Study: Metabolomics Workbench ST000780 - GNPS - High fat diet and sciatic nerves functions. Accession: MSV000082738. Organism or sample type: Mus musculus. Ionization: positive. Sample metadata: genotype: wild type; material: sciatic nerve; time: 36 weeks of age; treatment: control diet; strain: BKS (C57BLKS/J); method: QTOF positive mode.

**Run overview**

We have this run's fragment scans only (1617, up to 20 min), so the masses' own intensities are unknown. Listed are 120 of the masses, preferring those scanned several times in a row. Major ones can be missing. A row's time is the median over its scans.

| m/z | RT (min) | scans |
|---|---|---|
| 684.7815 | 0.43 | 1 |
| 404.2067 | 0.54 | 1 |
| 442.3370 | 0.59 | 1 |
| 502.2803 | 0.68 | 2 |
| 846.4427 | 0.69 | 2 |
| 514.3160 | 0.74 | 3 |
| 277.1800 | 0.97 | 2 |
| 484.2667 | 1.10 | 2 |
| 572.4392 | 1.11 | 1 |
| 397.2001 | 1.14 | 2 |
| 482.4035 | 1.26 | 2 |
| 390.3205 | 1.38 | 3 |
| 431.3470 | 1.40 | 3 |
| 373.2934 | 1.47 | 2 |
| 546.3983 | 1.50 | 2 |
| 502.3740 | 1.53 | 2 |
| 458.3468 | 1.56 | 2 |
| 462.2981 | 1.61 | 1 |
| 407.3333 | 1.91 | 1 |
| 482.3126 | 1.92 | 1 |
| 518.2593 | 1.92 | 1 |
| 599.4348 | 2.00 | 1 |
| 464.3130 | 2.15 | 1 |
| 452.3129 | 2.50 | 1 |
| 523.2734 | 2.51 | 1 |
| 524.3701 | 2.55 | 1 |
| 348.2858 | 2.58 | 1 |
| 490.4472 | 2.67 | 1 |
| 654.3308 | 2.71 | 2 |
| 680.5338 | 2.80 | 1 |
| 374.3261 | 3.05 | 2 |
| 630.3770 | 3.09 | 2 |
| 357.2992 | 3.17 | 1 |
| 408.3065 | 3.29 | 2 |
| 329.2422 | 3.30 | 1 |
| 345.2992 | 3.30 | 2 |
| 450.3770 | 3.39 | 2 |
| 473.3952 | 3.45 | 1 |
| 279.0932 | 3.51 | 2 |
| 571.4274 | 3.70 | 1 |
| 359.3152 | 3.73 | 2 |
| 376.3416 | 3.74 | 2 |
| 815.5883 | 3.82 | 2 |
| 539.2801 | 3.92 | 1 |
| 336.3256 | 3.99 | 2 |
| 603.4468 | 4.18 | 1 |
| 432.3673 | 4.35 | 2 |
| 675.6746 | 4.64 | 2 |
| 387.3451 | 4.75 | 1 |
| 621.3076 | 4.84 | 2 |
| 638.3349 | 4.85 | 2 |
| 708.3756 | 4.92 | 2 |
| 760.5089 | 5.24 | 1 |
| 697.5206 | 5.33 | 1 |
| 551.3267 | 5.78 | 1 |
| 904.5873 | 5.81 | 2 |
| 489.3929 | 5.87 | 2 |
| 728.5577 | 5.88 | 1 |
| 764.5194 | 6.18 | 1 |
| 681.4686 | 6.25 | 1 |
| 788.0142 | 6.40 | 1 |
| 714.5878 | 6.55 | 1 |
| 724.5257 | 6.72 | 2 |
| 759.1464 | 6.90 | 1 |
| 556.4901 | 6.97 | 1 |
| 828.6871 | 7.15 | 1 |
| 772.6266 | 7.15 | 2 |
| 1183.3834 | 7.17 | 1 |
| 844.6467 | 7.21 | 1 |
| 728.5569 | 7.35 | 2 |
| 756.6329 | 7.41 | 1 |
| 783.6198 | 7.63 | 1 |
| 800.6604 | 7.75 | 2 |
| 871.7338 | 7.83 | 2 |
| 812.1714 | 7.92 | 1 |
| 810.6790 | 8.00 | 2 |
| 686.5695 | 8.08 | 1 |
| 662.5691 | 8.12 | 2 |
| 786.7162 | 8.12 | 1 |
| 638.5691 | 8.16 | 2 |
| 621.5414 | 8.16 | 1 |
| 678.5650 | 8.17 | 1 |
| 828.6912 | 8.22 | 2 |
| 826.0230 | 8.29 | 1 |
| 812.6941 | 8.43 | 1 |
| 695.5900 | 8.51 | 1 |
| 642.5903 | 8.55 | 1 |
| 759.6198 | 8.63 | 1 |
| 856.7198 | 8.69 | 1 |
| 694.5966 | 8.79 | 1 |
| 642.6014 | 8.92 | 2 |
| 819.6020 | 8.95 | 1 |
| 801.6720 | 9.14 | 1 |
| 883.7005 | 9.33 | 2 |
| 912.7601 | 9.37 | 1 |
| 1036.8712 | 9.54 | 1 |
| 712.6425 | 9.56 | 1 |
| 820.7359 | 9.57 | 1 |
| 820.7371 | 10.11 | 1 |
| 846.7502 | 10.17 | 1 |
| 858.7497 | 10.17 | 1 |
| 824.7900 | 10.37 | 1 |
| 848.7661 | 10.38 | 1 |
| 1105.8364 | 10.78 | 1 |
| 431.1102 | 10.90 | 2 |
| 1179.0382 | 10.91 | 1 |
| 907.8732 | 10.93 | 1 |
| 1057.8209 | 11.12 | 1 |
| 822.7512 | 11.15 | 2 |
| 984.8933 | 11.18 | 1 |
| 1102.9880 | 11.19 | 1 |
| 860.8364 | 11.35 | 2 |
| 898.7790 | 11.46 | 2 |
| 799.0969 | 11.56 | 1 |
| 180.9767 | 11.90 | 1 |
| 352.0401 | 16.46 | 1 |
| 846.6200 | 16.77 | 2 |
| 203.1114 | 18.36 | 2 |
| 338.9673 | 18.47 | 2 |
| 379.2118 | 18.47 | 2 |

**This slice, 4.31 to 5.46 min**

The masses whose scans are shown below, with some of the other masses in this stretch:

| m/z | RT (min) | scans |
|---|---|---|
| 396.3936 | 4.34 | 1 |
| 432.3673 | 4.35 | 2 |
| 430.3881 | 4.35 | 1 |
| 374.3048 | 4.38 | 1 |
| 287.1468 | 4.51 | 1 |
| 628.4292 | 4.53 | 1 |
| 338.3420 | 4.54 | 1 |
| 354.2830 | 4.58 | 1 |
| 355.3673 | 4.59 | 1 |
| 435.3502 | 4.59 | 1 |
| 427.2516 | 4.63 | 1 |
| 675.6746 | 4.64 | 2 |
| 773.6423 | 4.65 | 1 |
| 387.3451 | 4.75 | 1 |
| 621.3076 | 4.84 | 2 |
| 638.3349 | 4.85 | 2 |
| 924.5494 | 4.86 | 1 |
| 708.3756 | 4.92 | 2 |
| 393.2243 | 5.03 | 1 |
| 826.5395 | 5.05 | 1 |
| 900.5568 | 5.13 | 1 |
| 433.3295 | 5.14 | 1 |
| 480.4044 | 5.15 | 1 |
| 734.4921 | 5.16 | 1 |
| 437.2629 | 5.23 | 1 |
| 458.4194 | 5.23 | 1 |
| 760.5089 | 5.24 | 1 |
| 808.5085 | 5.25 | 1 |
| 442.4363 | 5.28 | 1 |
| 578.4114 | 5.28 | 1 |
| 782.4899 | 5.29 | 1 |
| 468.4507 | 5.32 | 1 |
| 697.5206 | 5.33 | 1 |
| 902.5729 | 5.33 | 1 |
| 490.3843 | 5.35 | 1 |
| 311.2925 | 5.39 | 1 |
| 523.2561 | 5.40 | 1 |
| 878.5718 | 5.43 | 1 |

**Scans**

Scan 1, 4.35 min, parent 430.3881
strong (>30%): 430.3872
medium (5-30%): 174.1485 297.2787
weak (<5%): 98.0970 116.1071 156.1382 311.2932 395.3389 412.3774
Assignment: Composition C25H52NO4+; not identified further. Likely class: Fatty Acyls.
Peak assignments:
m/z 98.0970 C6H12N+
m/z 116.1071 C6H14NO+
m/z 156.1382 C9H18NO+
m/z 174.1485 C9H20NO2+
m/z 297.2787 C19H37O2+
m/z 311.2932 C20H39O2+
m/z 412.3774 C25H50NO3+ (H2O lost)
m/z 430.3872 C25H52NO4+ (precursor)

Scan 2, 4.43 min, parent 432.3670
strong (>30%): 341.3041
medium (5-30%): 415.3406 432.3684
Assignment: Ion C24H50NO5+, likely [M+NH4]+ of C24H46O5; structure open.
Peak assignments:
m/z 341.3041 C21H41O3+ (C3H9NO2 lost)
m/z 415.3406 C24H47O5+ (NH3 lost)
m/z 432.3684 C24H50NO5+ (precursor)

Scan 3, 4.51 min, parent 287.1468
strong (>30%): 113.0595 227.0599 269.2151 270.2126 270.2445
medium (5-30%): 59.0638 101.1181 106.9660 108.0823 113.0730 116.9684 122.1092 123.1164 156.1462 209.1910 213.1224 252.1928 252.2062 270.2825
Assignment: Ion formula probably C14H23O6+. This ion alone may not settle the call.

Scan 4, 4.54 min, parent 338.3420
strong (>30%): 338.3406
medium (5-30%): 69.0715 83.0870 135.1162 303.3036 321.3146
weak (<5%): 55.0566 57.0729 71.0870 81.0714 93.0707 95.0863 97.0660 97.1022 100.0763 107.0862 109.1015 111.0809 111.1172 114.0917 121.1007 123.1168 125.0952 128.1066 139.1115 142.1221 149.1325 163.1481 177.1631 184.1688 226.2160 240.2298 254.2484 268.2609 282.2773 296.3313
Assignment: Composition C22H44NO+; not identified further. Likely class: Fatty Acyls.
Peak assignments:
m/z 93.0707 C7H9+
m/z 95.0863 C7H11+
m/z 97.0660 C6H9O+
m/z 97.1022 C7H13+
m/z 100.0763 C5H10NO+
m/z 107.0862 C8H11+
m/z 109.1015 C8H13+
m/z 111.0809 C7H11O+
m/z 111.1172 C8H15+
m/z 114.0917 C6H12NO+
m/z 121.1007 C9H13+
m/z 123.1168 C9H15+
m/z 125.0952 C8H13O+
m/z 128.1066 C7H14NO+
m/z 135.1162 C10H15+
m/z 139.1115 C9H15O+
m/z 142.1221 C8H16NO+
m/z 149.1325 C11H17+
m/z 163.1481 C12H19+
m/z 177.1631 C13H21+
m/z 184.1688 C11H22NO+
m/z 226.2160 C14H28NO+
m/z 254.2484 C16H32NO+ (C6H12 lost)
m/z 296.3313 C20H42N+ (C2H2O lost)
m/z 303.3036 C22H39+ (H2O + NH3 lost)
m/z 321.3146 C22H41O+ (NH3 lost)
m/z 338.3406 C22H44NO+ (precursor)

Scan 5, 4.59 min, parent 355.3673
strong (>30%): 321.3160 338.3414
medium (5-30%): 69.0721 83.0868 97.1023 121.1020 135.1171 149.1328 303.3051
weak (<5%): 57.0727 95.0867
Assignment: Ion formula probably C22H47N2O+.
Peak assignments:
m/z 83.0868 C6H11+
m/z 95.0867 C7H11+
m/z 97.1023 C7H13+
m/z 121.1020 C9H13+
m/z 135.1171 C10H15+
m/z 149.1328 C11H17+
m/z 338.3414 C22H44NO+ (NH3 lost)

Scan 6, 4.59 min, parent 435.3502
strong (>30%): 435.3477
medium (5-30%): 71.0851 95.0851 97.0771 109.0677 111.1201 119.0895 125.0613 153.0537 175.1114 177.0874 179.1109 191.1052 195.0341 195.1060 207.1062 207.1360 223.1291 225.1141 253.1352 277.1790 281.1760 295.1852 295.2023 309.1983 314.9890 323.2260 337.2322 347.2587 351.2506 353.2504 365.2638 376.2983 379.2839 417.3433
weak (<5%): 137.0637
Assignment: Mass differences fit H2O to 417.3433. Small ions: 97.0771 C5H9N2+, 71.0851 C5H11+.

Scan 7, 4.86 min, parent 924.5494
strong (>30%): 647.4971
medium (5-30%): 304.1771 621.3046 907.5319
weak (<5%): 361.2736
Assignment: Tentatively the lipid PI 40:8 (C49H79O13P, [M+NH4]+).
Peak assignments:
m/z 304.1771 C14H26NO6+
m/z 361.2736 C23H37O3+
m/z 621.3046 C29H50O12P+
m/z 907.5319 C49H80O13P+ (NH3 lost)

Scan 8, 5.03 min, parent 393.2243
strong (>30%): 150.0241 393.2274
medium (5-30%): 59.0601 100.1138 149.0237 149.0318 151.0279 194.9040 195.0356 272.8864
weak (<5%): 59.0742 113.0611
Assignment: Small ions: 113.0611 C6H9O2+, 59.0601 C2H7N2+.

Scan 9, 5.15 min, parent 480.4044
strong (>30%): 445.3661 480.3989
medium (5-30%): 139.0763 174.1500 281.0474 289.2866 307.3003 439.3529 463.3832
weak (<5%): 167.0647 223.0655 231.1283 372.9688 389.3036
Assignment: Ranked ion formulas (unconfirmed): C29H54NO4+, score 0.48. Small ions: 174.1500 C9H20NO2+.

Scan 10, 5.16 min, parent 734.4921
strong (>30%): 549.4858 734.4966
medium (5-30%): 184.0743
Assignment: phosphatidylserine; PS 32:1; C38H72NO10P; [M+H]+.
Peak assignments:
m/z 549.4858 C35H65O4+
m/z 734.4966 C38H73NO10P+ (precursor)

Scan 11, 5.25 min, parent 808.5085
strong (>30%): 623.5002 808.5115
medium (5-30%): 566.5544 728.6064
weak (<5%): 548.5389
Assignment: PS 38:6, C44H74NO10P, [M+H]+; phosphatidylserine by its class-specific fragments.
Peak assignments:
m/z 548.5389 C36H70NO2+
m/z 808.5115 C44H75NO10P+ (precursor)

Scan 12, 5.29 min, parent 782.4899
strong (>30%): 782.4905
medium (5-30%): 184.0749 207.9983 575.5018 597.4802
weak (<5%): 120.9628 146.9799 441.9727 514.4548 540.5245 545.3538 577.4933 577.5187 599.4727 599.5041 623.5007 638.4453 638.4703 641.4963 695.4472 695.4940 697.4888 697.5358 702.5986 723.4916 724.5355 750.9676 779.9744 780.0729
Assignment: Likely the lipid PS 34:2 (C40H74NO10P, [M+Na]+). This ion alone may not settle the call.
Peak assignments:
m/z 207.9983 C3H8NNaO6P+
m/z 638.4453 C39H60NO6+
m/z 723.4916 C39H73NaO8P+ (CHNO2 lost)
m/z 782.4905 C40H74NNaO10P+ (precursor)

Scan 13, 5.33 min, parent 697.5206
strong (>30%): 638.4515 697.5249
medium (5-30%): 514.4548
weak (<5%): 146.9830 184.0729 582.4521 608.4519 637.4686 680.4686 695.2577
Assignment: Lipid SM 32:1;O2 (C37H75N2O6P, [M+Na]+); chains and positions are not fixed.
Peak assignments:
m/z 146.9830 C2H5NaO4P+
m/z 637.4686 C34H67N2NaO5P+ (C3H8O lost)
m/z 638.4515 C34H66NNaO6P+ (C3H9N lost)
m/z 697.5249 C37H75N2NaO6P+ (precursor)

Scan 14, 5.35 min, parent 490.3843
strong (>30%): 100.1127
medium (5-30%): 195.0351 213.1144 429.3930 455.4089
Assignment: Ion formula probably C30H52NO4+. A better scan would help confirm this.
Peak assignments:
m/z 100.1127 C6H14N+

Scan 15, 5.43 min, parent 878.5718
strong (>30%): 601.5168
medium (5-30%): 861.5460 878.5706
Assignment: Ion C45H85NO13P+, likely [M+NH4]+ of C45H81O13P; structure open.
Peak assignments:
m/z 601.5168 C39H69O4+
m/z 861.5460 C45H82O13P+ (NH3 lost)
m/z 878.5706 C45H85NO13P+ (precursor)

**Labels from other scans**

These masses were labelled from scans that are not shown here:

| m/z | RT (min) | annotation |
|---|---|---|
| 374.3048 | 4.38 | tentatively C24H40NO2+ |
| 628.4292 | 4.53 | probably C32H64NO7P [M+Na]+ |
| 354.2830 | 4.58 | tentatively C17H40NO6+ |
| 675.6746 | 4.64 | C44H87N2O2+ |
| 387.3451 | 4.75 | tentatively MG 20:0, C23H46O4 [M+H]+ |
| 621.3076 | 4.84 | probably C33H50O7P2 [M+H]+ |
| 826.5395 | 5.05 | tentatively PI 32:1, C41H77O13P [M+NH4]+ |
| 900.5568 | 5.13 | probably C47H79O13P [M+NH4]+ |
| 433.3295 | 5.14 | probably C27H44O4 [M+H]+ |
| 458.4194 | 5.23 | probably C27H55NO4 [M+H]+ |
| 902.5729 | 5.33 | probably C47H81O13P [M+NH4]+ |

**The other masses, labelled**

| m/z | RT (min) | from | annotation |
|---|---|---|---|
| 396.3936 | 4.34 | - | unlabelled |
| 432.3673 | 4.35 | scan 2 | probably C24H46O5 [M+NH4]+ |
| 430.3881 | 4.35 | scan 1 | C25H52NO4+ |
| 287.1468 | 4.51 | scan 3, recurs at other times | tentatively C14H23O6+ (perhaps background, or a peak's tail) |
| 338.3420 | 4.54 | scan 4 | C22H44NO+ |
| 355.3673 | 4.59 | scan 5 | tentatively C22H47N2O+ |
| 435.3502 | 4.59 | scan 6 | unlabelled |
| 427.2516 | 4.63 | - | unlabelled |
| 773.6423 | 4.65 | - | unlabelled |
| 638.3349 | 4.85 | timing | probably [M+NH4]+ of the molecule that gives 621.3076 (C33H50O7P2) |
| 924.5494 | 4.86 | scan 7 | tentatively PI 40:8, C49H79O13P [M+NH4]+ |
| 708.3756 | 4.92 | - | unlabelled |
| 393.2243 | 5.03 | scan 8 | unlabelled |
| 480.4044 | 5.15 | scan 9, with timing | probably [M+Na]+ of the molecule that gives 458.4194 (C27H55NO4) |
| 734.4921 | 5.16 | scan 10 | PS 32:1, C38H72NO10P [M+H]+ |
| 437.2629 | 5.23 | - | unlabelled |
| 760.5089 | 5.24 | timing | probably [M+H]+ of the molecule that gives 782.4899 (likely PS 34:2) |
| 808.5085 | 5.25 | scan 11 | PS 38:6, C44H74NO10P [M+H]+ |
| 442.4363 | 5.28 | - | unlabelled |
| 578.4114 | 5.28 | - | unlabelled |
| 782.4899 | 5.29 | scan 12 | likely PS 34:2, C40H74NO10P [M+Na]+ |
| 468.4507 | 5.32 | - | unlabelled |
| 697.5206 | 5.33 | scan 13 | SM 32:1;O2, C37H75N2O6P [M+Na]+ |
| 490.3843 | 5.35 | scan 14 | tentatively C30H52NO4+ |
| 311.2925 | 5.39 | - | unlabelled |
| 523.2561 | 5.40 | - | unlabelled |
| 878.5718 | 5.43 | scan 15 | probably C45H81O13P [M+NH4]+ |

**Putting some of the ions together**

- At 4.84 min, 2 masses probably come from one molecule, C33H50O7P2: 621.3076 [M+H]+ and 638.3349 [M+NH4]+.
- At 5.23 min, 2 masses probably come from one molecule, C27H55NO4: 458.4194 [M+H]+ and 480.4044 [M+Na]+.
- At 5.29 min, 2 masses probably come from one molecule, likely PS 34:2 (C40H74NO10P): 782.4899 [M+Na]+ and 760.5089 [M+H]+.